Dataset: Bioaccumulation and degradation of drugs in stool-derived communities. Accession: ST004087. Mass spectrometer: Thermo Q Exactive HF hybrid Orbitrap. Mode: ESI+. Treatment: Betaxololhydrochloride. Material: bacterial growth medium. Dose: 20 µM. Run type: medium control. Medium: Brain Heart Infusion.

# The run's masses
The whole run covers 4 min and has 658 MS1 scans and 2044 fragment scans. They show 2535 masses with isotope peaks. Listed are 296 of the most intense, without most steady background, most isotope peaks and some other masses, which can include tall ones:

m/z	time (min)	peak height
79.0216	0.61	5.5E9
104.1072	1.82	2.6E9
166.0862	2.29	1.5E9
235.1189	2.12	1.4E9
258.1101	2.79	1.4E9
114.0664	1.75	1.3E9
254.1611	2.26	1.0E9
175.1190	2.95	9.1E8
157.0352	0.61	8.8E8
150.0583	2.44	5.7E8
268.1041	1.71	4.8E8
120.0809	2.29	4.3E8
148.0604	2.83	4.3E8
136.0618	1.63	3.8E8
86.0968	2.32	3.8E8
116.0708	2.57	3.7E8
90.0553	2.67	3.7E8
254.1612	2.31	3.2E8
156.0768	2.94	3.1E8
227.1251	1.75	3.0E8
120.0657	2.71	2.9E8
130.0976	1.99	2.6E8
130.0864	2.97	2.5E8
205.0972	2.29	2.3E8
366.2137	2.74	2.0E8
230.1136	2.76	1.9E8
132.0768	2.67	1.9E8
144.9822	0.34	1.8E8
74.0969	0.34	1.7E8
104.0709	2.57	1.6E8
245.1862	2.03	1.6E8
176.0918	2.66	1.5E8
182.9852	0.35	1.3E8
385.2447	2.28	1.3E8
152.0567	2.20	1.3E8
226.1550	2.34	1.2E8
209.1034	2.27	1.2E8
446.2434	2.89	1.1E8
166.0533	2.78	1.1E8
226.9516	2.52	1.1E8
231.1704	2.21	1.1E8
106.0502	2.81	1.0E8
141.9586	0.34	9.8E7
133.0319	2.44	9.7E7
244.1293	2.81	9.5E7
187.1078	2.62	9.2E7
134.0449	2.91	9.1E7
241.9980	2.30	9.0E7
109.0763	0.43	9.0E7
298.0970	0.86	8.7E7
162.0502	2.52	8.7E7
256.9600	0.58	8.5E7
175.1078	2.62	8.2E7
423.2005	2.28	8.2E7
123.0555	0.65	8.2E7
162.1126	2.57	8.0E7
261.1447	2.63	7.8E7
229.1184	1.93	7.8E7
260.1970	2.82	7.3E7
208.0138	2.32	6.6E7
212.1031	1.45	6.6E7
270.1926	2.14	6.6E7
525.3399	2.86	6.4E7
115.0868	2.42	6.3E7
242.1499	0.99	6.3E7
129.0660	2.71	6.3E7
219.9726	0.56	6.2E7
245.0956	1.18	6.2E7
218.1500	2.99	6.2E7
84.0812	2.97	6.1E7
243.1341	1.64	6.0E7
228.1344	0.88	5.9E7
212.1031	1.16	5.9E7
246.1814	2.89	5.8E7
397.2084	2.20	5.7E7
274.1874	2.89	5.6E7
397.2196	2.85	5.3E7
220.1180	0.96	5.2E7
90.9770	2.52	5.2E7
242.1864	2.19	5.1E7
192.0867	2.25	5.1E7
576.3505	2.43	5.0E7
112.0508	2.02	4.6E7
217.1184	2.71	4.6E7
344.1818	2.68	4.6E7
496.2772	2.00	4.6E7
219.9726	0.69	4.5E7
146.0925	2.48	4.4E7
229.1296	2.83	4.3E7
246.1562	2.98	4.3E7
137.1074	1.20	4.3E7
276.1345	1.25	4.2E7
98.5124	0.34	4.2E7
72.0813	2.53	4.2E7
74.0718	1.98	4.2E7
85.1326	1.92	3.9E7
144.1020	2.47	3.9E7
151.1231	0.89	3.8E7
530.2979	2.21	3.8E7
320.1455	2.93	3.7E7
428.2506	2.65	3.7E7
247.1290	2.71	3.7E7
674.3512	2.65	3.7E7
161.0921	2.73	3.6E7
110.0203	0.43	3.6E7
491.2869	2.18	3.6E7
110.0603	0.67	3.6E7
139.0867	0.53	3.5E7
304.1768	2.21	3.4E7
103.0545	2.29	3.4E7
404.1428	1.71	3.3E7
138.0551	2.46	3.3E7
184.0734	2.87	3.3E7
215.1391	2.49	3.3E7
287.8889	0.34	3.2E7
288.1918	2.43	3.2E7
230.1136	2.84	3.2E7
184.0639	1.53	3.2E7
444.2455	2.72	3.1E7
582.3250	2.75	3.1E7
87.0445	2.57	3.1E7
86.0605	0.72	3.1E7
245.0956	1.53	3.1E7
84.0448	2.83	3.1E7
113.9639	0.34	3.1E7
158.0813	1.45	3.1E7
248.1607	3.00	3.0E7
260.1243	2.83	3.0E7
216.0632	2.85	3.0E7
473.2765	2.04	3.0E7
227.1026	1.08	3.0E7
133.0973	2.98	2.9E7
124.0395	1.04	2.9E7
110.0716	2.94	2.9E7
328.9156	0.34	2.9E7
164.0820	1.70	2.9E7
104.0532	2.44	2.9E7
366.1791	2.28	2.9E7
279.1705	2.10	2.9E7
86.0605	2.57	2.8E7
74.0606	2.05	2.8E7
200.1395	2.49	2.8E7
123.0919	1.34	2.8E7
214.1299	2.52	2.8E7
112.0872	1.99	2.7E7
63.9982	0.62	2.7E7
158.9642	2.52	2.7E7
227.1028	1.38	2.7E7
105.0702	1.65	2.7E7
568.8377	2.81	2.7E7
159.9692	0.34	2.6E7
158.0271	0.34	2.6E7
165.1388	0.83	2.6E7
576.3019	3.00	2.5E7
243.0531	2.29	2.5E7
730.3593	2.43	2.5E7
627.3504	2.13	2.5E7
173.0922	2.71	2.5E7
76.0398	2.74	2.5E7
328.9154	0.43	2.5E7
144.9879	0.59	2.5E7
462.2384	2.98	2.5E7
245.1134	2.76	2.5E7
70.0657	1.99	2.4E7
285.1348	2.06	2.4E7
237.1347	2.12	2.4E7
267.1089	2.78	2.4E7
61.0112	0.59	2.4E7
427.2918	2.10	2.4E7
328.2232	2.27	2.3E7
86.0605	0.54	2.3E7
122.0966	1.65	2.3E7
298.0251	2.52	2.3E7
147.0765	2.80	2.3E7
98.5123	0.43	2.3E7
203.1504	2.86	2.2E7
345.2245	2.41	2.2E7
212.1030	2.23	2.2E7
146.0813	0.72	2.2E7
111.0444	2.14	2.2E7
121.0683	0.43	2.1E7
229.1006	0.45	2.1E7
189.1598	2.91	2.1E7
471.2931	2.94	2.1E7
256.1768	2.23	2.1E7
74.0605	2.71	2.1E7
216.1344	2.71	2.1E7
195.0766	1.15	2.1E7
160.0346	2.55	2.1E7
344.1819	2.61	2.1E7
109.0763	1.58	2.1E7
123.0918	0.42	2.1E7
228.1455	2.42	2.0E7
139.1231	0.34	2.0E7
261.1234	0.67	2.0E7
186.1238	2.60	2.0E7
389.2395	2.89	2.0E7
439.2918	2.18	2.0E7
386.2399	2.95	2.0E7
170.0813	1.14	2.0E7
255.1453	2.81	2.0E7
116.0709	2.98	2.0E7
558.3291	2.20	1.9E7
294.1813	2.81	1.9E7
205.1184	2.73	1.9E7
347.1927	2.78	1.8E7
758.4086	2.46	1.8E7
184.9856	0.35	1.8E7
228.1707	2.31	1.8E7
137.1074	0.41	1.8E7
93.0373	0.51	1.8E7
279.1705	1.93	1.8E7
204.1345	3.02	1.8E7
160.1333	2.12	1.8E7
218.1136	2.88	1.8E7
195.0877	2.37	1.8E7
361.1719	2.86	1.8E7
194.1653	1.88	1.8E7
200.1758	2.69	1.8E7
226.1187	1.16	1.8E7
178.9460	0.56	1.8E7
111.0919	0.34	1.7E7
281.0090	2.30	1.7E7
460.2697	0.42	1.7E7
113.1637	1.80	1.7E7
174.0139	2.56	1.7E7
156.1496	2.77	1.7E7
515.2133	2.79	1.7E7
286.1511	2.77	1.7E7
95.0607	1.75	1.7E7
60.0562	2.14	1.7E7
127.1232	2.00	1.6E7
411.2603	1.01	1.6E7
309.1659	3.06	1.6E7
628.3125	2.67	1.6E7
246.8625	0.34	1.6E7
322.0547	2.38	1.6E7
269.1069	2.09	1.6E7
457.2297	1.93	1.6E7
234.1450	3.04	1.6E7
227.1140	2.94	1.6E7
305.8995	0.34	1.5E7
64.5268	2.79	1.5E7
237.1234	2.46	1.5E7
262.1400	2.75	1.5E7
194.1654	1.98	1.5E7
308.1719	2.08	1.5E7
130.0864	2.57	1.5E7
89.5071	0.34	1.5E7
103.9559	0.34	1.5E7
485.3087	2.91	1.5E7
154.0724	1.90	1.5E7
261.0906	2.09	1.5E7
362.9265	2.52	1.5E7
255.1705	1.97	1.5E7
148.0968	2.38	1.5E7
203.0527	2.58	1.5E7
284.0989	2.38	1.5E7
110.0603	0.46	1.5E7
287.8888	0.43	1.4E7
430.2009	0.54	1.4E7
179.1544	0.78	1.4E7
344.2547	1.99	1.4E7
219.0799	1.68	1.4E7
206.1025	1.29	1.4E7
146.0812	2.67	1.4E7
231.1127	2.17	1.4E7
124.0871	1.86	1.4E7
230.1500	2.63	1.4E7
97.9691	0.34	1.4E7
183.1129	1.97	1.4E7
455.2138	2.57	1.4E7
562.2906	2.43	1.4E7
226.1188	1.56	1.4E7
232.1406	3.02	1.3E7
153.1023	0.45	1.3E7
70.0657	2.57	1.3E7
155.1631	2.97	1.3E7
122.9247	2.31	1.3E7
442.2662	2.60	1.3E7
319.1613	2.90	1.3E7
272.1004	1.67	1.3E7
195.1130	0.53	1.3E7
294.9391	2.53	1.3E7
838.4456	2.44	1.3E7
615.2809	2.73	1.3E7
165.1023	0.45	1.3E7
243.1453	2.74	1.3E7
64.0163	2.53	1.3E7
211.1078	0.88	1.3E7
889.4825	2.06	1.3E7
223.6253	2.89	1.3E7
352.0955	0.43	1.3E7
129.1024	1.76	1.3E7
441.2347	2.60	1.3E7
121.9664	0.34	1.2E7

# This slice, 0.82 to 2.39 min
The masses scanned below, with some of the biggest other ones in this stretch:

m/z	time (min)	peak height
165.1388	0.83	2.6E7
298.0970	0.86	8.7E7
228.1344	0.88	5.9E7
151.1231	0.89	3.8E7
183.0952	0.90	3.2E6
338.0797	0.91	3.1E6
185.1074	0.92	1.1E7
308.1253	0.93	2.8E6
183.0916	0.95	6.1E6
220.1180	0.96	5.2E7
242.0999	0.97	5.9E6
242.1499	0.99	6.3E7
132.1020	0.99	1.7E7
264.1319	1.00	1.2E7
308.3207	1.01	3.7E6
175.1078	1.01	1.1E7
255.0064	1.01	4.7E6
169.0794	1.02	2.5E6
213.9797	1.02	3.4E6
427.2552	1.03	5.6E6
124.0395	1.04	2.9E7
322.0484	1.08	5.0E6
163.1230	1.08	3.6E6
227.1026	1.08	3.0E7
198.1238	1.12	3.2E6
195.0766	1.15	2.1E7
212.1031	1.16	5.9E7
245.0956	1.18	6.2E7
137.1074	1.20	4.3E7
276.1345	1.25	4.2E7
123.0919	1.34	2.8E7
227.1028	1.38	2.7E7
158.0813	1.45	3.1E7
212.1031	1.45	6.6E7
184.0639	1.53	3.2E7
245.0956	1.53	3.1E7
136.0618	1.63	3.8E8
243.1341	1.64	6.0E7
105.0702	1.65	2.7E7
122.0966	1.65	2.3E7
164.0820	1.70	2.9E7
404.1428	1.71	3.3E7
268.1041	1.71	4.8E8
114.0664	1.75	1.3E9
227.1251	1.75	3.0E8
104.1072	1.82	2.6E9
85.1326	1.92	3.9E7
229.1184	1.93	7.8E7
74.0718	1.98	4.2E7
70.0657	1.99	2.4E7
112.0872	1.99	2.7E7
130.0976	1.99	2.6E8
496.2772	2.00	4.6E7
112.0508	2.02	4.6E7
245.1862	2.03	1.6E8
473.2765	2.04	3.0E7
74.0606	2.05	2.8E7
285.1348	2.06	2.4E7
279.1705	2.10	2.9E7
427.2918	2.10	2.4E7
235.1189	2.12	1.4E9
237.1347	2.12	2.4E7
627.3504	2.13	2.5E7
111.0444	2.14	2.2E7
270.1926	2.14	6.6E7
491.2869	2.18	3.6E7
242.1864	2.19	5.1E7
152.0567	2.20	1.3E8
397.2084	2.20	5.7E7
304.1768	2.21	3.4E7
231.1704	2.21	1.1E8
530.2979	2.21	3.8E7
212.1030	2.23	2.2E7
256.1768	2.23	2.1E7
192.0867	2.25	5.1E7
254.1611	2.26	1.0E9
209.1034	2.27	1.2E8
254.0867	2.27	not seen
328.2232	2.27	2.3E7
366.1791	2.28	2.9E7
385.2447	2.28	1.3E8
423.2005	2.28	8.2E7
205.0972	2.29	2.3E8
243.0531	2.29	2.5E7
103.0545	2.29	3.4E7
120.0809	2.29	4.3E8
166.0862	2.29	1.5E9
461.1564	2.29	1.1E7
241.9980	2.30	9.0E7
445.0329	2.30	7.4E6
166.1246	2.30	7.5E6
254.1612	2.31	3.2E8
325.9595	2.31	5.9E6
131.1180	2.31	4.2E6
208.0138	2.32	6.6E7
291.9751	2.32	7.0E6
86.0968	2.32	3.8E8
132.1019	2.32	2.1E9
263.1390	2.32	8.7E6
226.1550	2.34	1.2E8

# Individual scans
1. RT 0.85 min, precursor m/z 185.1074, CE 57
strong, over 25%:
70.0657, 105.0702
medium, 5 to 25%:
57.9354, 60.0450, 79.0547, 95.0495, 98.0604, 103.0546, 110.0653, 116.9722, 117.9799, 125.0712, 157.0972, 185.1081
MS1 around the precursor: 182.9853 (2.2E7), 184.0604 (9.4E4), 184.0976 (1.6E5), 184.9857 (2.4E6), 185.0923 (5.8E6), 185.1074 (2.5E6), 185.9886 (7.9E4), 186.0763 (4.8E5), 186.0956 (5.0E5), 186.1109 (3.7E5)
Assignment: [M]+ of C12H13N2; a weak lead is 1-[(3-methylphenyl)methyl]pyrazin-1-ium, Cc1cccc(C[n+]2ccncc2)c1 or something close to it. Estimated probability 0.52. The spectrum may be mixed.
Candidates for C12H13N2 [M]+, with the chance of each: 1-[(3-methylphenyl)methyl]pyrazin-1-ium, Cc1cccc(C[n+]2ccncc2)c1: 0.43; 1-[(4-methylphenyl)methyl]pyrazin-1-ium, Cc1ccc(C[n+]2ccncc2)cc1: 0.14; 1-[(2-methylphenyl)methyl]pyrazin-1-ium, Cc1ccccc1C[n+]1ccncc1: 0.07; 1-(2-phenylethyl)pyrazin-1-ium, c1ccc(CC[n+]2ccncc2)cc1: 0.04; other: 0.32
Peak formulas, by exact mass: 185.1081 C12H13N2+ precursor; 105.0702 C8H9+ (C4H4N2 lost); 103.0546 C8H7+ (C4H6N2 lost); 79.0547 C6H7+; 70.0657 C4H8N+

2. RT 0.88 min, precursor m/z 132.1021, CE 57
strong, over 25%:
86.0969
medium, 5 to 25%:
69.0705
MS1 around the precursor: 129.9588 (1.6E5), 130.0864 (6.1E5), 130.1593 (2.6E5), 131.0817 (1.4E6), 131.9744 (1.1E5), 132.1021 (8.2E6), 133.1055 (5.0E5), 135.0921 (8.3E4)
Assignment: Likely formula C6H13NO2 ([M+H]+, ion C6H14NO2+). Estimated probability 0.77. Likely class: Carboxylic acids and derivatives.
Candidates for C6H13NO2 [M+H]+, with the chance of each: Leucine, CC(C)CC(N)C(=O)O: 0.17; Isoleucine, CCC(C)C(N)C(=O)O: 0.08; Norleucine, CCCCC(N)C(=O)O: 0.03; other: 0.72
Peak formulas, by exact mass: 86.0969 C5H12N+ (CH2O2 lost); 69.0705 C5H9+ (CH5NO2 lost)

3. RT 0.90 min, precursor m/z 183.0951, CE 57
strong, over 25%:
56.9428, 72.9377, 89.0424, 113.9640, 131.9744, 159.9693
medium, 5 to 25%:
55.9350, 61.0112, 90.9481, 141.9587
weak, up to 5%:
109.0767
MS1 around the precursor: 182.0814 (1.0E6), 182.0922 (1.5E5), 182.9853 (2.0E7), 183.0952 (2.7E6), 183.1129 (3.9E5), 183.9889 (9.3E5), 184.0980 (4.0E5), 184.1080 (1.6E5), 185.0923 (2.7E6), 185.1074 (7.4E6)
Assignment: Reads as inorganic or metal-containing ion. Estimated probability 0.80. The spectrum may be mixed.

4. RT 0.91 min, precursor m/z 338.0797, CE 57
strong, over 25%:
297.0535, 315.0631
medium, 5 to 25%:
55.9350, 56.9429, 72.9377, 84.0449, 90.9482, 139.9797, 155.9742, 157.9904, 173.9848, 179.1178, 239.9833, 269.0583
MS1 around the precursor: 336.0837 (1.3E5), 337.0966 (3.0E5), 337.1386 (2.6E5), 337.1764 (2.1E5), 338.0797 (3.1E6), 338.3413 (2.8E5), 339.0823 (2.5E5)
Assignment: Reads as iron adduct ion (FeC13H20N3O4+). Estimated probability 0.61.

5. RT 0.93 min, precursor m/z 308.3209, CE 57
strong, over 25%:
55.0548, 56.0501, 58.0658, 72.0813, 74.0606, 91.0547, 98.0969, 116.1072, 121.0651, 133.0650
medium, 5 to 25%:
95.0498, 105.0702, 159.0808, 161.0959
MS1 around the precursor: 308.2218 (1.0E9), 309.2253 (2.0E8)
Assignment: Fragments with one fitting formula: 105.0702 C8H9+, 98.0969 C6H12N+, 95.0498 C6H7O+, 91.0547 C7H7+, 74.0606 C3H8NO+, 72.0813 C4H10N+, 55.0548 C4H7+. Formula: undetermined. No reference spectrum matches. The spectrum may be mixed.

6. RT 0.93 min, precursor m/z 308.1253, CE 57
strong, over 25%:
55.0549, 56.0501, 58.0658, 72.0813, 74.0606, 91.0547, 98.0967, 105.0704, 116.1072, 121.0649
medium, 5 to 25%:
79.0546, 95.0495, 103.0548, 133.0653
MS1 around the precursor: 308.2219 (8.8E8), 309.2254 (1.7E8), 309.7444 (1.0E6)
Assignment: Fragments with one fitting formula: 121.0649 C8H9O+, 116.1072 C6H14NO+, 105.0704 C8H9+, 103.0548 C8H7+, 98.0967 C6H12N+, 95.0495 C6H7O+, 91.0547 C7H7+, 79.0546 C6H7+, 74.0606 C3H8NO+, 72.0813 C4H10N+, 56.0501 C3H6N+, 55.0549 C4H7+. Formula: undetermined. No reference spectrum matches. The spectrum may be mixed.

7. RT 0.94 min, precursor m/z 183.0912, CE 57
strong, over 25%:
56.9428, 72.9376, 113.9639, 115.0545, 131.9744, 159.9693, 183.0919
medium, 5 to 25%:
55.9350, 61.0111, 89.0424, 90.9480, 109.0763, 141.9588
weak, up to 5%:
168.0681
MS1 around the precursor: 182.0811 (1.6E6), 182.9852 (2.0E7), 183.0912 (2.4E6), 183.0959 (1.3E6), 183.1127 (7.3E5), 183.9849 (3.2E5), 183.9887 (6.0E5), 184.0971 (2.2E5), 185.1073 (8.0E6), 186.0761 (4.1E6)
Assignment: Best ion formula, uncertain: C12H11N2+. Much of the strong signal is not assigned to this ion. The spectrum may be mixed.

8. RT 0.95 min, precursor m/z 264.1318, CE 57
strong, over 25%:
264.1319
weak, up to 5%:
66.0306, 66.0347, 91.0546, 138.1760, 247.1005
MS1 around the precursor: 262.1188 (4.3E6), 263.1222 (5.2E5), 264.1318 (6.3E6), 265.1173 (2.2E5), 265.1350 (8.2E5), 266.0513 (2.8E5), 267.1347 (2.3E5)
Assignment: [M+Na]+ of C11H19N3O3; a weak lead is CC(C)CC1NC(=O)C(CCC(N)=O)NC1=O or something close to it. Estimated probability 0.59. Likely class: Carboxylic acids and derivatives. This ion alone may not settle the call.
Peak formulas, by exact mass: 264.1319 C11H19N3NaO3+ precursor; 91.0546 C7H7+; 66.0347 C4H4N+; 66.0306 C2H5NNa+

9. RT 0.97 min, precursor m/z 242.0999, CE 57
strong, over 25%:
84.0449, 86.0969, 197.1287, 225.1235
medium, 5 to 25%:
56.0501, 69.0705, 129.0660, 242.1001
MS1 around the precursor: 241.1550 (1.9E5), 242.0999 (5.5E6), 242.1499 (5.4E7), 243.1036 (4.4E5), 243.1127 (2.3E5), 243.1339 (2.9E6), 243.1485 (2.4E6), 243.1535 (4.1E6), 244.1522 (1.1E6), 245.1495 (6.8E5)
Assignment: Ion formula C9H17NNaO5+; adduct and structure open. This ion alone may not settle the call. Estimated probability 0.98. The spectrum may be mixed.
Peak formulas, by exact mass: 242.1001 C9H17NNaO5+ precursor; 86.0969 C5H12N+; 84.0449 C4H6NO+; 69.0705 C5H9+; 56.0501 C3H6N+

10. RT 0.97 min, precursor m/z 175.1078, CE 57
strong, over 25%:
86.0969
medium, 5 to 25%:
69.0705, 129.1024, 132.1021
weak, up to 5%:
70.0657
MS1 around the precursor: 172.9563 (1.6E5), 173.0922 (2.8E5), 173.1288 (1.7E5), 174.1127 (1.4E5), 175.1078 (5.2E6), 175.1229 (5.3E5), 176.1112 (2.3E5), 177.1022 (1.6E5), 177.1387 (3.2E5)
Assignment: [M+H]+ of C7H14N2O3; a weak lead is 2-(carbamoylamino)-3-methylpentanoic acid, CCC(C)C(NC(N)=O)C(=O)O or something close to it. Estimated probability 0.51. Likely class: Carboxylic acids and derivatives.
Candidates for C7H14N2O3 [M+H]+, with the chance of each: 2-(carbamoylamino)-3-methylpentanoic acid, CCC(C)C(NC(N)=O)C(=O)O: 0.40; CC(C)CC(NC(N)=O)C(=O)O: 0.04; other: 0.56
Peak formulas, by exact mass: 132.1021 C6H14NO2+ (HNCO lost); 129.1024 C6H13N2O+ (CH2O2 lost); 86.0969 C5H12N+ (C2H3NO3 lost); 70.0657 C4H8N+; 69.0705 C5H9+

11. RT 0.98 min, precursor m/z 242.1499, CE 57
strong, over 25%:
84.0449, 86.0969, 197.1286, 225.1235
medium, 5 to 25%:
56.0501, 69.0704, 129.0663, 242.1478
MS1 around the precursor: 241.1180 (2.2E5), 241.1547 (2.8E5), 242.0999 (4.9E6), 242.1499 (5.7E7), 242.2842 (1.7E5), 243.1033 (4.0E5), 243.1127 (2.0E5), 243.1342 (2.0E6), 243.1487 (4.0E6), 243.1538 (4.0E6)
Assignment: Appears at about the same time as scan 8, and the two masses fit one molecule, C11H19N3O3, as [M+Na]+ there and [M+H]+ here. [M+H]+ of C11H19N3O3; a weak lead is CC(C)CC1NC(=O)C(CCC(N)=O)NC1=O or something close to it. Estimated probability 0.64. Likely class: Carboxylic acids and derivatives.
Peak formulas, by exact mass: 242.1478 C11H20N3O3+ precursor; 225.1235 C11H17N2O3+ (NH3 lost); 197.1286 C10H17N2O2+ (CH3NO lost); 129.0663 C5H9N2O2+; 86.0969 C5H12N+; 84.0449 C4H6NO+; 69.0704 C5H9+; 56.0501 C3H6N+

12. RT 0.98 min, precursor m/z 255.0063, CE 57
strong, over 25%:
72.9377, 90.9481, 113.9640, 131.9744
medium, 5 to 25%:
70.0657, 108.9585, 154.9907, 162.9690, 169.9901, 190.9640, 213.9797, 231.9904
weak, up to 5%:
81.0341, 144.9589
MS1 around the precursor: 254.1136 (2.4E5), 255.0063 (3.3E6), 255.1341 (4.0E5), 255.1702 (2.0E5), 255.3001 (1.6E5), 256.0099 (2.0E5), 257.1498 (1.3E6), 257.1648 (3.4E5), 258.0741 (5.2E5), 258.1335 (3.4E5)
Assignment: Reads as inorganic or metal-containing ion. Estimated probability 0.80.

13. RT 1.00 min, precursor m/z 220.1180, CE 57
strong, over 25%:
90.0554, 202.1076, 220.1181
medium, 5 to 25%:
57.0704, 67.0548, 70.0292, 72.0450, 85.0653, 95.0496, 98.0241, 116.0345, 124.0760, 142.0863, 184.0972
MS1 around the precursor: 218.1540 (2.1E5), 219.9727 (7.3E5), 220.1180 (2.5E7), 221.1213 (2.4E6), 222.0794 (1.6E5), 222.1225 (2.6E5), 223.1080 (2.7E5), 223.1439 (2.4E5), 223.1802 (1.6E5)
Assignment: pantothenic acid, C9H17NO5, [M+H]+, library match (level 2). SMILES OC(=O)CCNC(=O)C(O)C(C)(C)CO. Class: Organic oxygen compounds / Organooxygen compounds.
Peak formulas, by exact mass: 220.1181 C9H18NO5+ precursor; 202.1076 C9H16NO4+ (H2O lost); 184.0972 C9H14NO3+ (2 H2O lost); 142.0863 C7H12NO2+ (C2H6O3 lost); 124.0760 C7H10NO+; 116.0345 C4H6NO3+ from *C(=O)NCCC(=O)O; 98.0241 C4H4NO2+; 95.0496 C6H7O+; 90.0554 C3H8NO2+; 85.0653 C5H9O+; 72.0450 C3H6NO+; 70.0292 C3H4NO+; 67.0548 C5H7+; 57.0704 C4H9+

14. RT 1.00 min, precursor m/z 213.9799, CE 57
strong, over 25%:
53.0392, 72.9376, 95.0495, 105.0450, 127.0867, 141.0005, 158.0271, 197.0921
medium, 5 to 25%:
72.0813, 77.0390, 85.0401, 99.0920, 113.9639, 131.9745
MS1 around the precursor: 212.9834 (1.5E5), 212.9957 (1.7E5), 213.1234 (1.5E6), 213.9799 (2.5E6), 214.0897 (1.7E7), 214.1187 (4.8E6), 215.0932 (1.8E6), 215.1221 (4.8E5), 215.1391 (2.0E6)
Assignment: Formula: undetermined. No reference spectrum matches. The spectrum may be mixed.

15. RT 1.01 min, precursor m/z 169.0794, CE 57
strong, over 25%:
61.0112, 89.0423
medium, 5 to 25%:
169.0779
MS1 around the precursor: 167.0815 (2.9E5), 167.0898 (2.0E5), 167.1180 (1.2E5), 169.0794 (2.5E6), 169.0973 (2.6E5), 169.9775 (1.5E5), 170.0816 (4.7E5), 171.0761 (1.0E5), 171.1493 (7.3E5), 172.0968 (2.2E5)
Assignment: Best ion formula, uncertain: C8H13N2S+. Estimated probability 0.74.
Peak formulas, by exact mass: 169.0779 C8H13N2S+ precursor; 89.0423 C4H9S+ (C4H4N2 lost); 61.0112 C2H5S+

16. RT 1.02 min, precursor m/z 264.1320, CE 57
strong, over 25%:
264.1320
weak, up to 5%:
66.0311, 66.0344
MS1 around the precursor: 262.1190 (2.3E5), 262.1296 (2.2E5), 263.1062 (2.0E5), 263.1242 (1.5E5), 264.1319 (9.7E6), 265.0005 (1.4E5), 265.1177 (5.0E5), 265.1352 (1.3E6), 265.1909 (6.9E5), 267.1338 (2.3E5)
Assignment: [M+Na]+ of C11H19N3O3; a weak lead is CC(C)CC1NC(=O)C(CCC(N)=O)NC1=O or something close to it. Estimated probability 0.59. Likely class: Carboxylic acids and derivatives. This ion alone may not settle the call.
Peak formulas, by exact mass: 264.1320 C11H19N3NaO3+ precursor; 66.0344 C4H4N+; 66.0311 C2H5NNa+

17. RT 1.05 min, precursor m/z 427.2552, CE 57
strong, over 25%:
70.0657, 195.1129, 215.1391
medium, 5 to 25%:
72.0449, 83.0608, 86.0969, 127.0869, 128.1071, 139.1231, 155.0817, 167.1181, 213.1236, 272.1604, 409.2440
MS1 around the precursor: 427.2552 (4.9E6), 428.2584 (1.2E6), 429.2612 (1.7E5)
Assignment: Likely formula C20H34N4O6 ([M+H]+, ion C20H35N4O6+). Estimated probability 0.89. Likely class: Polypeptides.
Candidates for C20H34N4O6 [M+H]+, with the chance of each: CC(=O)NC(CC(C)C)C(=O)NCC(=O)N1CCCC1C(=O)NC(C(=O)O)C(C)C (in silico): 0.12; other: 0.88
Peak formulas, by exact mass: 272.1604 C12H22N3O4+; 215.1391 C10H19N2O3+; 213.1236 C10H17N2O3+; 195.1129 C10H15N2O2+; 167.1181 C9H15N2O+; 155.0817 C7H11N2O2+; 139.1231 C8H15N2+; 128.1071 C7H14NO+; 127.0869 C6H11N2O+; 86.0969 C5H12N+; 83.0608 C4H7N2+; 72.0449 C3H6NO+; 70.0657 C4H8N+

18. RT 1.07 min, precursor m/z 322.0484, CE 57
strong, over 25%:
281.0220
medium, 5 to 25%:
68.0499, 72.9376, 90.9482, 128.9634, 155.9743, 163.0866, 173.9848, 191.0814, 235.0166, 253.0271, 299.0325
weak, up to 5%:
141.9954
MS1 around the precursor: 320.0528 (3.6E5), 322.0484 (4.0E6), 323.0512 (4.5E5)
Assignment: Reads as iron adduct ion (FeC12H16N3O4+). Estimated probability 0.83.

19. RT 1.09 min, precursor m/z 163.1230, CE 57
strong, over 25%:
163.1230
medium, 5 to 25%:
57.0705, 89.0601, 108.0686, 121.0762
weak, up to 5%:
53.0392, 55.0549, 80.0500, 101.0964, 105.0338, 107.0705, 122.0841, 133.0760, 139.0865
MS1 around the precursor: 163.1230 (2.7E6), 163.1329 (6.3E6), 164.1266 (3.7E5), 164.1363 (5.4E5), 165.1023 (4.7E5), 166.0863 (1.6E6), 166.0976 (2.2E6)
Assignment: Ion formula C10H15N2+; adduct and structure open. Estimated probability 0.94. Likely class: Diazines. The spectrum may be mixed.
Candidates for C10H14N2 [M+H]+, with the chance of each: CC(C)=Cc1nc(C)cnc1C (in silico): 0.05; 3,5-dimethyl-2-(2-methylprop-1-enyl)pyrazine, CC(C)=Cc1ncc(C)nc1C: 0.04; CC(C)=Cc1cnc(C)c(C)n1 (in silico): 0.03; other: 0.88
Peak formulas, by exact mass: 163.1230 C10H15N2+ precursor; 133.0760 C8H9N2+ (C2H6 lost); 122.0841 C7H10N2+•; 121.0762 C7H9N2+ (C3H6 lost); 108.0686 C6H8N2+•; 80.0500 C5H6N+ (C5H9N lost); 57.0705 C4H9+; 55.0549 C4H7+; 53.0392 C4H5+

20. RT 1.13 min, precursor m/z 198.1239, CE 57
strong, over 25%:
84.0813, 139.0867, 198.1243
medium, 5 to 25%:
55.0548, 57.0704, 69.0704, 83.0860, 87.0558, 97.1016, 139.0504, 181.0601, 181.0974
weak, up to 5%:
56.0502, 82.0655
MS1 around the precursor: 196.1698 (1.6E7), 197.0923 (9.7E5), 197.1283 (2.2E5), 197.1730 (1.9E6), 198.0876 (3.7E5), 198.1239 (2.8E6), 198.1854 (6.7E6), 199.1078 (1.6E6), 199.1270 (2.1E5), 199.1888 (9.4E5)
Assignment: Best ion formula, uncertain: C9H16N3O2+. Estimated probability 0.77. The spectrum may be mixed.
Peak formulas, by exact mass: 198.1243 C9H16N3O2+ precursor; 181.0974 C9H13N2O2+ (NH3 lost); 139.0867 C7H11N2O+ (C2H5NO lost); 139.0504 C6H7N2O2+ (C3H9N lost); 97.1016 C7H13+; 87.0558 C3H7N2O+; 84.0813 C5H10N+; 83.0860 C6H11+; 82.0655 C5H8N+; 69.0704 C5H9+; 57.0704 C4H9+; 56.0502 C3H6N+; 55.0548 C4H7+

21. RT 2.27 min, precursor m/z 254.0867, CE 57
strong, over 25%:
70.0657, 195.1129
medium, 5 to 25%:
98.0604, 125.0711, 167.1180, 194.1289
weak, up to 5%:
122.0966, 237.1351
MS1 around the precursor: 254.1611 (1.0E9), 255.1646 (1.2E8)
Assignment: Fragments with one fitting formula: 125.0711 C6H9N2O+, 98.0604 C5H8NO+, 70.0657 C4H8N+. Formula: undetermined. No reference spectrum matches.

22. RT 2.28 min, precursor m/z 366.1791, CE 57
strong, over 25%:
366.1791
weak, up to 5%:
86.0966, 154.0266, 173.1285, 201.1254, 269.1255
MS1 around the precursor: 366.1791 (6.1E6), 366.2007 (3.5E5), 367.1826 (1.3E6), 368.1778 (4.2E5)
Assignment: [M+K]+ of C16H29N3O4; a weak lead is Leu-Val-Pro, CC(C)CC(N)C(=O)NC(C(=O)N1CCCC1C(=O)O)C(C)C or something close to it. Estimated probability 0.51. Likely class: Carboxylic acids and derivatives. This ion alone may not settle the call.
Peak formulas, by exact mass: 366.1791 C16H29KN3O4+ precursor; 173.1285 C8H17N2O2+; 154.0266 C5H9KNO2+; 86.0966 C5H12N+

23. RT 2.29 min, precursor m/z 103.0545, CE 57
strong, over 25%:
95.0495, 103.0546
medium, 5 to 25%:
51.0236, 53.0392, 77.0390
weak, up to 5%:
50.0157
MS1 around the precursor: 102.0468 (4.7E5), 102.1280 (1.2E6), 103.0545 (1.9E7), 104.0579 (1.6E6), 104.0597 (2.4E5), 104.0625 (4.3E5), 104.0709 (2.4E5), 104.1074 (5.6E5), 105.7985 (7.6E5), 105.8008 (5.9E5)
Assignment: Ion formula C8H7+; adduct and structure open.

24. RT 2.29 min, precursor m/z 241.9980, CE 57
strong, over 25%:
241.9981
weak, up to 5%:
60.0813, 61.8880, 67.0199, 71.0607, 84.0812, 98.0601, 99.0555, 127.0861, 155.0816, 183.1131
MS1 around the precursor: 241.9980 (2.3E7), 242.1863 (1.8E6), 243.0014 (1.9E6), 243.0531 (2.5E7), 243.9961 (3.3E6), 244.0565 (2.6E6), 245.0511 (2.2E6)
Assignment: Formula: undetermined. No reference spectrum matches.

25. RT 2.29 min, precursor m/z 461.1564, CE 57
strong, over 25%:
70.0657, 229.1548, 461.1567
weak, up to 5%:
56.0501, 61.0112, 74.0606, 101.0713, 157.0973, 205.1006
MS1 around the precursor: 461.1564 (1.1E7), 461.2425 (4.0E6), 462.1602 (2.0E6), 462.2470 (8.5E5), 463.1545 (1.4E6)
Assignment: Tentative formulas, best first: C23H29N2O4S2+, score 0.56; C15H25N8O7S+, score 0.11. If right, neutral C23H28N2O4S2, [M+H]+. If C23H29N2O4S2+: assigned product ions: 229.1548 C11H21N2O3+, 205.1006 C8H17N2O2S+, 157.0973 C7H13N2O2+, 101.0713 C4H9N2O+, 74.0606 C3H8NO+, 70.0657 C4H8N+, 61.0112 C2H5S+, 56.0501 C3H6N+. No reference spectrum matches.

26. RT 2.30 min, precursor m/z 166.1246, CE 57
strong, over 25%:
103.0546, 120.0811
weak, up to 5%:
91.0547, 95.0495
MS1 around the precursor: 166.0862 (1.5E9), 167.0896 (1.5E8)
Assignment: Fragments with one fitting formula: 120.0811 C8H10N+. Formula: undetermined. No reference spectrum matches. The spectrum may be mixed.

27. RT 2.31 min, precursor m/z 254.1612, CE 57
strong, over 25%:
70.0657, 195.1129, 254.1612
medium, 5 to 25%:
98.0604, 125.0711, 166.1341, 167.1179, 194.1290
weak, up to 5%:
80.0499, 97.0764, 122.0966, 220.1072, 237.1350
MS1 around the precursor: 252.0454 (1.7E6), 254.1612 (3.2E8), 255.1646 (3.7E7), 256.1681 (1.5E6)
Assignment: [M+H]+ of C11H19N5O2; a weak lead is Verpacamide A, NC(N)=NCCCC1NC(=O)C2CCCN2C1=O or something close to it. Estimated probability 0.68. Likely class: Carboxylic acids and derivatives.
Peak formulas, by exact mass: 254.1612 C11H20N5O2+ precursor; 237.1350 C11H17N4O2+ (NH3 lost); 195.1129 C10H15N2O2+ (CH5N3 lost); 194.1290 C10H16N3O+ (CH4N2O lost); 167.1179 C9H15N2O+ (C2H5N3O lost); 166.1341 C9H16N3+ (C2H4N2O2 lost); 125.0711 C6H9N2O+; 122.0966 C8H12N+; 98.0604 C5H8NO+; 97.0764 C5H9N2+; 80.0499 C5H6N+; 70.0657 C4H8N+

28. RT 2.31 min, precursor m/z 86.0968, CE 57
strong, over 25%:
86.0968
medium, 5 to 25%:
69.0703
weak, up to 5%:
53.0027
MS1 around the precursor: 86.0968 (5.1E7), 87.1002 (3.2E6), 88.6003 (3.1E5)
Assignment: Ion formula C5H12N+; adduct and structure open. Estimated probability 0.90.
Peak formulas, by exact mass: 86.0968 C5H12N+ precursor; 69.0703 C5H9+ (NH3 lost)

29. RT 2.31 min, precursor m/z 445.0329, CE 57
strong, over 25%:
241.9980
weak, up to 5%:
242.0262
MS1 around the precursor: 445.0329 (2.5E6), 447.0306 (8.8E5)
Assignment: Tentative formulas, best first: C19H18BrN4O2S+, score 0.15. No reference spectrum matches.

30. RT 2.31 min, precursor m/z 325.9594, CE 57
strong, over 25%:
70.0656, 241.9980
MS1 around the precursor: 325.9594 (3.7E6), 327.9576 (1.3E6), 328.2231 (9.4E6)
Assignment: Fragments with one fitting formula: 70.0656 C4H8N+. Tentative formulas, best first: C6H11KNO8P2+, score 0.47. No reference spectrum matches.

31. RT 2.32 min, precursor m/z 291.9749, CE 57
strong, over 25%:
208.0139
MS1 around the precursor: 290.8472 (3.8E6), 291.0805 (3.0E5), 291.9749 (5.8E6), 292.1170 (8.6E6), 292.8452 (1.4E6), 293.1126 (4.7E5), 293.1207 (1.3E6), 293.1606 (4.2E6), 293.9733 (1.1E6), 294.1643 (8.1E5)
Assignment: Tentative formulas, best first: C6H9NNaO7P2+, score 0.12. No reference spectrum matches. The spectrum may be mixed.

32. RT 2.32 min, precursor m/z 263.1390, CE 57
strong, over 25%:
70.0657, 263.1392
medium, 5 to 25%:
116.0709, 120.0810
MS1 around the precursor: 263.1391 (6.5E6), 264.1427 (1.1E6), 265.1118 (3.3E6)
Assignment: [M+H]+ of C14H18N2O3; a weak lead is Prolylyphenylalanine, O=C(O)C(Cc1ccccc1)NC(=O)C1CCCN1 or something close to it. Estimated probability 0.58. Likely class: Carboxylic acids and derivatives.
Peak formulas, by exact mass: 263.1392 C14H19N2O3+ precursor; 120.0810 C8H10N+; 116.0709 C5H10NO2+; 70.0657 C4H8N+

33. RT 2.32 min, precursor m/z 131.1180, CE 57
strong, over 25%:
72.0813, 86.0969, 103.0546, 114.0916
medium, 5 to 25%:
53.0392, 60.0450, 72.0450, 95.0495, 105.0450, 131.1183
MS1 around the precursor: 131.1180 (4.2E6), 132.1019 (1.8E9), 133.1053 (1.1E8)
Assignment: Likely N-acetylputrescine, CC(=O)NCCCCN (C6H14N2O, [M+H]+). Estimated probability 0.80. Likely class: Carboximidic acids and derivatives.
Candidates for C6H14N2O [M+H]+, with the chance of each: N-acetylputrescine, CC(=O)NCCCCN: 0.80; other: 0.20
Peak formulas, by exact mass: 131.1183 C6H15N2O+ precursor; 114.0916 C6H12NO+ (NH3 lost); 86.0969 C5H12N+ (CH3NO lost); 72.0813 C4H10N+ from *CCCCN; 72.0450 C3H6NO+ (C3H9N lost); 60.0450 C2H6NO+ (C4H9N lost); 53.0392 C4H5+

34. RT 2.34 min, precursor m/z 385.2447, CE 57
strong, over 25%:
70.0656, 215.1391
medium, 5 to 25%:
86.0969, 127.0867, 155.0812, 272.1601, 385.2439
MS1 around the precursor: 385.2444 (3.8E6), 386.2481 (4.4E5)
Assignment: Likely formula C18H32N4O5 ([M+H]+, ion C18H33N4O5+). Estimated probability 0.98. Likely class: Polypeptides.
Candidates for C18H32N4O5 [M+H]+, with the chance of each: CC(C)CC(N)C(=O)NCC(=O)N1CCCC1C(=O)NC(C(=O)O)C(C)C (in silico): 0.11; CCC(C)C(N)C(=O)NCC(=O)N1CCCC1C(=O)NC(C(=O)O)C(C)C (in silico): 0.09; other: 0.80
Peak formulas, by exact mass: 385.2439 C18H33N4O5+ precursor; 215.1391 C10H19N2O3+; 155.0812 C7H11N2O2+; 127.0867 C6H11N2O+; 86.0969 C5H12N+; 70.0656 C4H8N+

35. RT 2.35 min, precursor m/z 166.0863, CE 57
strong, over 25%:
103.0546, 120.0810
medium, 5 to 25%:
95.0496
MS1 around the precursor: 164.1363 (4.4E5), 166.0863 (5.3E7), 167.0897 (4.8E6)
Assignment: Neutral formula C9H11NO2 ([M+H]+); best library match Phenylalanine, SMILES c1cccc(CC(N)C(=O)O)c1. Compound class: Carboxylic acids and derivatives.
Peak formulas, by exact mass: 120.0810 C8H10N+ (CH2O2 lost); 103.0546 C8H7+ (CH5NO2 lost); 95.0496 C6H7O+ (C3H5NO lost)

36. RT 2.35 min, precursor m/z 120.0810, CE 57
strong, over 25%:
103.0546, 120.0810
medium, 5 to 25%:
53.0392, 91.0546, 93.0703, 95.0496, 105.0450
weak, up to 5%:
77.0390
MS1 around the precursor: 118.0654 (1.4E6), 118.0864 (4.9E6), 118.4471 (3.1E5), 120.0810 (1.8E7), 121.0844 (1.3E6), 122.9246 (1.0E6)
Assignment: Appears at about the same time as scan 35, whose fragments include this mass, so it may be a piece formed before the scan. Without that clue: Ion formula C8H10N+; adduct and structure open. May be an in-source fragment. Estimated probability 1.00.
Peak formulas, by exact mass: 120.0810 C8H10N+ precursor; 103.0546 C8H7+ (NH3 lost); 93.0703 C7H9+ (HCN lost); 91.0546 C7H7+ (CH3N lost); 77.0390 C6H5+ (C2H5N lost); 53.0392 C4H5+ (C4H5N lost)

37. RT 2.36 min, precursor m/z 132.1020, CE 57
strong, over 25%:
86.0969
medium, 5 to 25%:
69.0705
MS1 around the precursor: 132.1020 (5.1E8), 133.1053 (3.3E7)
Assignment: [M+H]+ of C6H13NO2; a weak lead is Isoleucine, CCC(C)C(N)C(=O)O or something close to it. Estimated probability 0.53. Likely class: Carboxylic acids and derivatives.
Peak formulas, by exact mass: 86.0969 C5H12N+ (CH2O2 lost); 69.0705 C5H9+ (CH5NO2 lost)

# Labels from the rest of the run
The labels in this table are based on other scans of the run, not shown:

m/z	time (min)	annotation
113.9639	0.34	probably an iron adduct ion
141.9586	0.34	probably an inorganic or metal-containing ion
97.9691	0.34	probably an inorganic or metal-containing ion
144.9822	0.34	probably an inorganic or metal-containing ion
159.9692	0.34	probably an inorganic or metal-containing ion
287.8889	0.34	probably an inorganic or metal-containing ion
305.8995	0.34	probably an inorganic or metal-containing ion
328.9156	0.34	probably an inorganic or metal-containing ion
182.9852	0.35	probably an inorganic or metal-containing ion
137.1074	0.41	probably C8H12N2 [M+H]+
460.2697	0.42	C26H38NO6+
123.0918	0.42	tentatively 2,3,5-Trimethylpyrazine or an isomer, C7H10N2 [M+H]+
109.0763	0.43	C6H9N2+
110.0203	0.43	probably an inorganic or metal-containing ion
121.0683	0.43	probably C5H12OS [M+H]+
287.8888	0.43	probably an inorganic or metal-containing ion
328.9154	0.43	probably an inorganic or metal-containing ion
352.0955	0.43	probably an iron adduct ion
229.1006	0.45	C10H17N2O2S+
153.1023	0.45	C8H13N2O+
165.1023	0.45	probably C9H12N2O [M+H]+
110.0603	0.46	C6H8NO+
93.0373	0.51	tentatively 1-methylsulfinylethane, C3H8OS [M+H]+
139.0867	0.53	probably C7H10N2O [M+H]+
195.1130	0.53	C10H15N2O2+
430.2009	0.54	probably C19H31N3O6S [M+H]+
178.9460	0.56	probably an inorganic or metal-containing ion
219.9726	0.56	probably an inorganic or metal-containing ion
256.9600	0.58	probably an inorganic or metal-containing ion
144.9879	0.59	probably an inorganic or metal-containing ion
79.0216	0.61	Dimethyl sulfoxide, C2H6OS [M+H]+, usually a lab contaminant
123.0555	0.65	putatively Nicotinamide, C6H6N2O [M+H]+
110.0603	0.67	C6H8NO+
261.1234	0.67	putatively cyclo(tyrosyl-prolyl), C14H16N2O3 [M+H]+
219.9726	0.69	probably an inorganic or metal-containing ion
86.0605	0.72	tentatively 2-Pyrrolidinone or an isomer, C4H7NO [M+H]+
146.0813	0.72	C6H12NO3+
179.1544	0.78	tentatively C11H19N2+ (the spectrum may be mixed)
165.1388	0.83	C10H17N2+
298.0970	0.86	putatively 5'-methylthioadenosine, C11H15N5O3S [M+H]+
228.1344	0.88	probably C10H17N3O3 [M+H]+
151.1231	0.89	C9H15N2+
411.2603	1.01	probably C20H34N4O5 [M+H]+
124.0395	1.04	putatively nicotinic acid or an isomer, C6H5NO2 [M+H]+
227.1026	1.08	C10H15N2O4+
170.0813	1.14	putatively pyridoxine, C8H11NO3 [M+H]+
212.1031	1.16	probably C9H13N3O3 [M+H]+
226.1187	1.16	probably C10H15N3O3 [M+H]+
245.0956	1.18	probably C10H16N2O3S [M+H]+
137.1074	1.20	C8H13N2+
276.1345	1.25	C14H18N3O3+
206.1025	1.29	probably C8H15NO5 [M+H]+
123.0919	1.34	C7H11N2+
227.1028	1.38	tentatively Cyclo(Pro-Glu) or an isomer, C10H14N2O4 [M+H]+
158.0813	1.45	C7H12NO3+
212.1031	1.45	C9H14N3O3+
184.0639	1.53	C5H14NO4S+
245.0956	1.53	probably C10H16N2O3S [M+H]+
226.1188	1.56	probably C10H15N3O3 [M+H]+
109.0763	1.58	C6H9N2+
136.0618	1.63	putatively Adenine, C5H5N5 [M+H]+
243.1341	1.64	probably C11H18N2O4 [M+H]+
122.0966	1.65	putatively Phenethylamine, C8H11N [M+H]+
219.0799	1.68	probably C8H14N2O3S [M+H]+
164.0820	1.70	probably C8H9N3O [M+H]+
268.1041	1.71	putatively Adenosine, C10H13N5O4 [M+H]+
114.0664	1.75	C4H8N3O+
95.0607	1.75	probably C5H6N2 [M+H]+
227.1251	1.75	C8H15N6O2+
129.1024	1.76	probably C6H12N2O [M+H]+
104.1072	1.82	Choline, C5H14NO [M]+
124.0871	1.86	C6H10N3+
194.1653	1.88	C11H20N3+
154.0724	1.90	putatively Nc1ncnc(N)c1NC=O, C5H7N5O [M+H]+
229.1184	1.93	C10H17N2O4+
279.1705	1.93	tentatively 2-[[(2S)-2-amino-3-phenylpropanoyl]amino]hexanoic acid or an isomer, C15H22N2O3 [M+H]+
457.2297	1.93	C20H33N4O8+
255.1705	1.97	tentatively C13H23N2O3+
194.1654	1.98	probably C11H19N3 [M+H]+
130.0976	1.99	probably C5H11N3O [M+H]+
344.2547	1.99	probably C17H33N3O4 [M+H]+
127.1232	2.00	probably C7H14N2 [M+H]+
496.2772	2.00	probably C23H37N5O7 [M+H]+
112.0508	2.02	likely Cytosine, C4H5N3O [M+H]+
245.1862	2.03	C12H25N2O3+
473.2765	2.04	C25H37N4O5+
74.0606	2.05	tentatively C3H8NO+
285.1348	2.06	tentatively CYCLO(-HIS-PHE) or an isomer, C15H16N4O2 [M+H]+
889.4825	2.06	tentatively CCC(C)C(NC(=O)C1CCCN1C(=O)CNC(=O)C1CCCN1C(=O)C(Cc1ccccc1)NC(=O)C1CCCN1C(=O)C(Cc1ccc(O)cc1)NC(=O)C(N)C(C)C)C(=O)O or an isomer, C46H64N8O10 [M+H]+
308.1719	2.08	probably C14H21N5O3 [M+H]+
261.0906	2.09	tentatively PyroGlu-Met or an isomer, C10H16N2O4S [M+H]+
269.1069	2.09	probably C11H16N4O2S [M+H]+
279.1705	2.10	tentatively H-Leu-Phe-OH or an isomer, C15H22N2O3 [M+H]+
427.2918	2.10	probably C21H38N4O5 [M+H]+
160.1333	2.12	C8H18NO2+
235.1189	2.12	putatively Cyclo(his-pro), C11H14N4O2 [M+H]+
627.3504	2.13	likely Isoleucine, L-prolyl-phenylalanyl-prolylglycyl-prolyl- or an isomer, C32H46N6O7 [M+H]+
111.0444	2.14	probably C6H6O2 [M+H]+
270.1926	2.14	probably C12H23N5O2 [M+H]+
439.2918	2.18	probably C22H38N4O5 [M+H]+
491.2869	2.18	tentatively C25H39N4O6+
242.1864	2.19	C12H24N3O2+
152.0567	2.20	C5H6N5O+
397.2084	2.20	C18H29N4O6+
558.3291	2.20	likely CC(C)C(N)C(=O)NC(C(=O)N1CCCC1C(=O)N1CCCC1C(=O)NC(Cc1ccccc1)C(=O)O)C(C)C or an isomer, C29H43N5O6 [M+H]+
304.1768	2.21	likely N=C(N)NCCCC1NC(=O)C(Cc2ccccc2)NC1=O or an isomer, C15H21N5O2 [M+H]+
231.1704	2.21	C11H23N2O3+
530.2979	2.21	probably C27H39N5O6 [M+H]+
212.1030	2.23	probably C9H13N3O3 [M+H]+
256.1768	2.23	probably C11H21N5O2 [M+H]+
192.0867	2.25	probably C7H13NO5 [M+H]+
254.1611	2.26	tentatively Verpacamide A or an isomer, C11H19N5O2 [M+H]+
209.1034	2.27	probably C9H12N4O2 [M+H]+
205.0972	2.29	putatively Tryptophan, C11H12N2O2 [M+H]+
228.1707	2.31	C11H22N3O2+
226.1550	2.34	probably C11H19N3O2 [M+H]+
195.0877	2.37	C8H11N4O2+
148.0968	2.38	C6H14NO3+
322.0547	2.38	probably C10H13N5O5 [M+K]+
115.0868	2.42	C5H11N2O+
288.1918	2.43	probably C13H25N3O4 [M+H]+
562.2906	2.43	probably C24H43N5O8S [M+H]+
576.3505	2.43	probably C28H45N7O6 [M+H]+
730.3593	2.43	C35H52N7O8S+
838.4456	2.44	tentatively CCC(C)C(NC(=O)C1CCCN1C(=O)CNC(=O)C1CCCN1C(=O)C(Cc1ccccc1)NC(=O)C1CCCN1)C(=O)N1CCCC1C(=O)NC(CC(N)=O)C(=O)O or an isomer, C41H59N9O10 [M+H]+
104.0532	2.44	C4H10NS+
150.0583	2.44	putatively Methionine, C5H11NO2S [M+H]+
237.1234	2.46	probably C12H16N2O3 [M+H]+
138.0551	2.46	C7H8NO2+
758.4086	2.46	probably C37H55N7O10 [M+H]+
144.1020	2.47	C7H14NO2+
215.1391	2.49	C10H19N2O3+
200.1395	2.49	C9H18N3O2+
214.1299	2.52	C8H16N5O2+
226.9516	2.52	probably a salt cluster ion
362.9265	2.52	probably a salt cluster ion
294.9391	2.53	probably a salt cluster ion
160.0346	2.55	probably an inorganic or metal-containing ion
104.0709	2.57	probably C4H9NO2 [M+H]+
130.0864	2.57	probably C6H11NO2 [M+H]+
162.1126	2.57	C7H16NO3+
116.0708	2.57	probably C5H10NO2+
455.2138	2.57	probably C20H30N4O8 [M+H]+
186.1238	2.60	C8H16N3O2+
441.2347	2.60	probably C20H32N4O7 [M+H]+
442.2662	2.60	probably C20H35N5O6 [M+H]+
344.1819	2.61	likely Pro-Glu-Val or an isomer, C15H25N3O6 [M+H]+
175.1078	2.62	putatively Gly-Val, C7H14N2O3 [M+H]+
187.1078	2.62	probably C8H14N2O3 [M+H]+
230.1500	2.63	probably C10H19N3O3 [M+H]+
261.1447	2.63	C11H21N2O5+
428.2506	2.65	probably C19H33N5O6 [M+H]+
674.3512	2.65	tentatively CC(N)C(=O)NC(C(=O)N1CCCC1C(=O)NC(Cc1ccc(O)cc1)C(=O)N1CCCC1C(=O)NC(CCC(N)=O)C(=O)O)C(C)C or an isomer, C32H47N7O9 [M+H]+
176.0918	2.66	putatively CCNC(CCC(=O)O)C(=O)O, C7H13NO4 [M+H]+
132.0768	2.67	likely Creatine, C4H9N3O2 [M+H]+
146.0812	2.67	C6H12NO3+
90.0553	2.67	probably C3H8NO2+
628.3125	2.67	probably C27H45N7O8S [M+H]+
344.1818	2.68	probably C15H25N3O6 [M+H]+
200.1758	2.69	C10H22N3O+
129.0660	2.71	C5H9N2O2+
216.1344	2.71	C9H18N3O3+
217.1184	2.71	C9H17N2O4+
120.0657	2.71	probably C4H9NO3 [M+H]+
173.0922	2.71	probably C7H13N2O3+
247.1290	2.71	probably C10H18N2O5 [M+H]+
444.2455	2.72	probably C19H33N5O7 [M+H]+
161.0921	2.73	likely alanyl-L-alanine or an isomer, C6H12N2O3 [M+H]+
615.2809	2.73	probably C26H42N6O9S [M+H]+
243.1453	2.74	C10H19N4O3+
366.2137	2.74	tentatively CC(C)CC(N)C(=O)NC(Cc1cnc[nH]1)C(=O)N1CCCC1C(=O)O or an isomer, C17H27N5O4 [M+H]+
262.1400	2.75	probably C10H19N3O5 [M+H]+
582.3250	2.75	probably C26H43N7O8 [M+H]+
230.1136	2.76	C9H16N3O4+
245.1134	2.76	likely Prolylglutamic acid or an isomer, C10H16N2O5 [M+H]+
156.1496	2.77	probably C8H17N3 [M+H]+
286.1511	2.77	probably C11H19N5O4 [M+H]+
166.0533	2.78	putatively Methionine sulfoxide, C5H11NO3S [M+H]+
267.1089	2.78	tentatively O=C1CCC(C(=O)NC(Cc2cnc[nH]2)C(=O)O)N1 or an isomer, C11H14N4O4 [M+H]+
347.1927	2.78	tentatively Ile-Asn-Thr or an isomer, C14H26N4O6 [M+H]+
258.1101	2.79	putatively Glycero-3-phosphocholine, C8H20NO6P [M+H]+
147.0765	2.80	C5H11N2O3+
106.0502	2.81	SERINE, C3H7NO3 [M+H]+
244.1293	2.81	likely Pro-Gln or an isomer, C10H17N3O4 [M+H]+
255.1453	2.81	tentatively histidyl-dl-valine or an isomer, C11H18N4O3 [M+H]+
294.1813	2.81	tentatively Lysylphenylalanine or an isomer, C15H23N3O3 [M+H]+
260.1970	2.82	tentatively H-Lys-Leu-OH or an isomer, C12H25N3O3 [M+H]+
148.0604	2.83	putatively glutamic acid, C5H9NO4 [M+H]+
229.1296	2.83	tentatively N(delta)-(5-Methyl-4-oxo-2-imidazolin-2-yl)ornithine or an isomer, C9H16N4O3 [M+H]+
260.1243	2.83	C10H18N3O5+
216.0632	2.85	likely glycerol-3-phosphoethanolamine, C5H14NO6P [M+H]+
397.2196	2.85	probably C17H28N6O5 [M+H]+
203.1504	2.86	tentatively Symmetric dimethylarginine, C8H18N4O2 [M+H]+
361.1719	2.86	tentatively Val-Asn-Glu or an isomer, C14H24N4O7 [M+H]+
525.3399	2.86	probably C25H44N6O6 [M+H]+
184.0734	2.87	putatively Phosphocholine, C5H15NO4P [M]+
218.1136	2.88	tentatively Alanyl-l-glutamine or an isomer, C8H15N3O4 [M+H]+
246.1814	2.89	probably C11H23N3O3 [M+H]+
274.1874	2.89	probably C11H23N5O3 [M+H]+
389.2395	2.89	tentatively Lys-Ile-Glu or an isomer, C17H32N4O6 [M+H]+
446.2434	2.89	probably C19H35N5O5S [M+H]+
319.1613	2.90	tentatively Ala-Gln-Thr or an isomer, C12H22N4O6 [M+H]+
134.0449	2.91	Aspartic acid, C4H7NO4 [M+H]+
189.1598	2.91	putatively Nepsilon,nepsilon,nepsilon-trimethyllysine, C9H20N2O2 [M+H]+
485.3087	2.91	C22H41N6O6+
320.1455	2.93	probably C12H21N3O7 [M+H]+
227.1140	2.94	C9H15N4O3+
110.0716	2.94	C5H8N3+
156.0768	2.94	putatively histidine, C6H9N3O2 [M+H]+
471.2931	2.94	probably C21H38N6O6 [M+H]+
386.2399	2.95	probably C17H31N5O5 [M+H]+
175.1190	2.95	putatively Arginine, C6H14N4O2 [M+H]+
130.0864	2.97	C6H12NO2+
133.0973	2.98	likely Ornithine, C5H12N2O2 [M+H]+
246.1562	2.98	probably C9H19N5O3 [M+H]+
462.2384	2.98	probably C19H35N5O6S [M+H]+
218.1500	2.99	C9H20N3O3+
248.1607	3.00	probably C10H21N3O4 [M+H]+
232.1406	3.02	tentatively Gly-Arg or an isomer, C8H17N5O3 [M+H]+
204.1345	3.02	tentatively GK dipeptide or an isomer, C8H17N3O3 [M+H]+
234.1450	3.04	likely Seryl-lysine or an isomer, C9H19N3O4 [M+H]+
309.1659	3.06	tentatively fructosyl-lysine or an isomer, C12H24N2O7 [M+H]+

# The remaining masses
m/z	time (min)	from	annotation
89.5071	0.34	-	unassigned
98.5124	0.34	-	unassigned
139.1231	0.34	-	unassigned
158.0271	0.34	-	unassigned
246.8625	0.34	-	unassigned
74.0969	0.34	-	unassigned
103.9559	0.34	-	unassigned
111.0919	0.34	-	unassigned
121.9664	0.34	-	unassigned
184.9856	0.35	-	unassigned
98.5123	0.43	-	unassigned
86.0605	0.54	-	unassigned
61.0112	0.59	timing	probably [M+H-H2O]+ of the molecule that gives 79.0216 (Dimethyl sulfoxide), usually a lab contaminant
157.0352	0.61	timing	probably [2M+H]+ of the molecule that gives 79.0216 (Dimethyl sulfoxide), usually a lab contaminant
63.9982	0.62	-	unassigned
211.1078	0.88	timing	probably [M+H-NH3]+ of the molecule that gives 228.1344 (C10H17N3O3)
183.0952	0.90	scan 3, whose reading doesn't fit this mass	unassigned
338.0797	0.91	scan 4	probably an iron adduct ion
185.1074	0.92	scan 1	tentatively 1-[(3-methylphenyl)methyl]pyrazin-1-ium or an isomer, C12H13N2 [M]+ (the spectrum may be mixed)
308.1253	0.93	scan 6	unassigned
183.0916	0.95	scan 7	tentatively C12H11N2+ (the spectrum may be mixed)
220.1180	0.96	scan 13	putatively pantothenic acid, C9H17NO5 [M+H]+
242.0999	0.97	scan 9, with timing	probably [M+Na]+ of the molecule that gives 220.1180 (putatively pantothenic acid)
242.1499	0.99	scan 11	tentatively CC(C)CC1NC(=O)C(CCC(N)=O)NC1=O or an isomer, C11H19N3O3 [M+H]+
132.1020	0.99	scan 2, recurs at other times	probably C6H13NO2 [M+H]+ (perhaps background, or a peak's tail)
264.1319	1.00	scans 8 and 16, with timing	probably [M+Na]+ of the molecule that gives 242.1499 (tentatively CC(C)CC1NC(=O)C(CCC(N)=O)NC1=O or an isomer)
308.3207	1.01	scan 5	unassigned
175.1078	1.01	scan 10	tentatively 2-(carbamoylamino)-3-methylpentanoic acid or an isomer, C7H14N2O3 [M+H]+
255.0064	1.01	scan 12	probably an inorganic or metal-containing ion
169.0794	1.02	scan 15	tentatively C8H13N2S+
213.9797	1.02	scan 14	unassigned
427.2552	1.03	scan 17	probably C20H34N4O6 [M+H]+
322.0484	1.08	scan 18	probably an iron adduct ion
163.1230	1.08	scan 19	C10H15N2+ (the spectrum may be mixed)
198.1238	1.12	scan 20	tentatively C9H16N3O2+ (the spectrum may be mixed)
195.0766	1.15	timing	probably [M+H-NH3]+ of the molecule that gives 212.1031 (C9H13N3O3)
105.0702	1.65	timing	probably [M+H-NH3]+ of the molecule that gives 122.0966 (putatively Phenethylamine)
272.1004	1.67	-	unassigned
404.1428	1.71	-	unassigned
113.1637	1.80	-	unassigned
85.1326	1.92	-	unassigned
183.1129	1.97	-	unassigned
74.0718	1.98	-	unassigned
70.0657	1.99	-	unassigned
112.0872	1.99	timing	probably [M+H-H2O]+ of the molecule that gives 130.0976 (C5H11N3O)
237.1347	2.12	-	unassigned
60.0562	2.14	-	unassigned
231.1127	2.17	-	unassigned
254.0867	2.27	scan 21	unassigned
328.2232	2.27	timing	probably [M+H]+ of the molecule that gives 366.1791 (tentatively Leu-Val-Pro or an isomer)
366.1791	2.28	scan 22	tentatively Leu-Val-Pro or an isomer, C16H29N3O4 [M+K]+
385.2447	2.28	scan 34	probably C18H32N4O5 [M+H]+
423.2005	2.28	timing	probably [M+K]+ of the molecule that gives 385.2447 (C18H32N4O5)
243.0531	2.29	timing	probably [M+K]+ of the molecule that gives 205.0972 (putatively Tryptophan)
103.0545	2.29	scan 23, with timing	C8H7+, probably an in-source fragment of the molecule that gives 166.0862 (putatively Phenylalanine)
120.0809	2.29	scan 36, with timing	C8H10N+, probably an in-source fragment of the molecule that gives 166.0862 (putatively Phenylalanine)
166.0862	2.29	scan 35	putatively Phenylalanine, C9H11NO2 [M+H]+
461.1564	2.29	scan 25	unassigned
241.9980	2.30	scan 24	unassigned
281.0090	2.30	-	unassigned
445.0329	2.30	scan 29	unassigned
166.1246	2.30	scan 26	unassigned
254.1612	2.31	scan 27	tentatively Verpacamide A or an isomer, C11H19N5O2 [M+H]+
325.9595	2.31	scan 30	unassigned
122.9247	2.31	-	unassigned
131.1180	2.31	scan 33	likely N-acetylputrescine, C6H14N2O [M+H]+
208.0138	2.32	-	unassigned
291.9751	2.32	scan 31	unassigned
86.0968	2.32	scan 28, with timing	C5H12N+, probably an in-source fragment of the molecule that gives 132.1019 (tentatively Isoleucine or an isomer)
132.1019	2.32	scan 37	tentatively Isoleucine or an isomer, C6H13NO2 [M+H]+
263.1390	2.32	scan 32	tentatively Prolylyphenylalanine or an isomer, C14H18N2O3 [M+H]+
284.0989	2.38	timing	probably [M+H]+ of the molecule that gives 322.0547 (C10H13N5O5)
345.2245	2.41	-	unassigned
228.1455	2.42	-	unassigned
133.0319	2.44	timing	probably [M+H-NH3]+ of the molecule that gives 150.0583 (putatively Methionine)
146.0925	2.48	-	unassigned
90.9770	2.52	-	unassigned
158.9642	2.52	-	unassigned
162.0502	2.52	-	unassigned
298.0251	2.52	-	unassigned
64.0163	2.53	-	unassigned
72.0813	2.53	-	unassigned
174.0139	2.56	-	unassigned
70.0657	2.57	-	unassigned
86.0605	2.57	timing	probably [M+H-H2O]+ of the molecule that gives 104.0709 (C4H9NO2)
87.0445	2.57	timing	probably [M+H-NH3]+ of the molecule that gives 104.0709 (C4H9NO2)
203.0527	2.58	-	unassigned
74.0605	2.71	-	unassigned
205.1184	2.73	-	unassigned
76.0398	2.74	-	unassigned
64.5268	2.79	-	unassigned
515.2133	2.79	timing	probably [2M+H]+ of the molecule that gives 258.1101 (putatively Glycero-3-phosphocholine)
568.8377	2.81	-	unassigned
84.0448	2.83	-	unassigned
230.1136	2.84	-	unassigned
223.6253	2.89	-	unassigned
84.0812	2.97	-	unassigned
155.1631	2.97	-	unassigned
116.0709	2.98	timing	probably [M+H-NH3]+ of the molecule that gives 133.0973 (likely Ornithine)
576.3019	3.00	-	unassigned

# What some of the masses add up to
- At 0.61 min, 3 masses probably come from one molecule, Dimethyl sulfoxide (C2H6OS), usually a lab contaminant: 79.0216 [M+H]+, 61.0112 [M+H-H2O]+ and 157.0352 [2M+H]+.
- At 0.88 min, 2 masses probably come from one molecule, C10H17N3O3: 228.1344 [M+H]+ and 211.1078 [M+H-NH3]+.
- At 0.96 min, 2 masses probably come from one molecule, putatively pantothenic acid (C9H17NO5): 220.1180 [M+H]+ and 242.0999 [M+Na]+.
- At 0.99 min, 2 masses probably come from one molecule, tentatively CC(C)CC1NC(=O)C(CCC(N)=O)NC1=O or an isomer (C11H19N3O3): 242.1499 [M+H]+ and 264.1319 [M+Na]+.
- At 1.16 min, 2 masses probably come from one molecule, C9H13N3O3: 212.1031 [M+H]+ and 195.0766 [M+H-NH3]+.
- At 1.65 min, 2 masses probably come from one molecule, putatively Phenethylamine (C8H11N): 122.0966 [M+H]+ and 105.0702 [M+H-NH3]+.
- At 1.99 min, 2 masses probably come from one molecule, C5H11N3O: 130.0976 [M+H]+ and 112.0872 [M+H-H2O]+.
- At 2.28 min, 2 masses probably come from one molecule, tentatively Leu-Val-Pro or an isomer (C16H29N3O4): 366.1791 [M+K]+ and 328.2232 [M+H]+.
- At 2.28 min, 2 masses probably come from one molecule, C18H32N4O5: 385.2447 [M+H]+ and 423.2005 [M+K]+.
- At 2.29 min, 2 masses probably come from one molecule, putatively Tryptophan (C11H12N2O2): 205.0972 [M+H]+ and 243.0531 [M+K]+.
- At 2.29 min, 3 masses probably come from one molecule, putatively Phenylalanine (C9H11NO2): 166.0862 [M+H]+, 103.0545 fragment and 120.0809 fragment.
- At 2.32 min, 2 masses probably come from one molecule, tentatively Isoleucine or an isomer (C6H13NO2): 132.1019 [M+H]+ and 86.0968 fragment.
- At 2.38 min, 2 masses probably come from one molecule, C10H13N5O5: 322.0547 [M+K]+ and 284.0989 [M+H]+.
- At 2.44 min, 2 masses probably come from one molecule, putatively Methionine (C5H11NO2S): 150.0583 [M+H]+ and 133.0319 [M+H-NH3]+.
- At 2.57 min, 3 masses probably come from one molecule, C4H9NO2: 104.0709 [M+H]+, 86.0605 [M+H-H2O]+ and 87.0445 [M+H-NH3]+.
- At 2.79 min, 2 masses probably come from one molecule, putatively Glycero-3-phosphocholine (C8H20NO6P): 258.1101 [M+H]+ and 515.2133 [2M+H]+.
- At 2.98 min, 2 masses probably come from one molecule, likely Ornithine (C5H12N2O2): 133.0973 [M+H]+ and 116.0709 [M+H-NH3]+.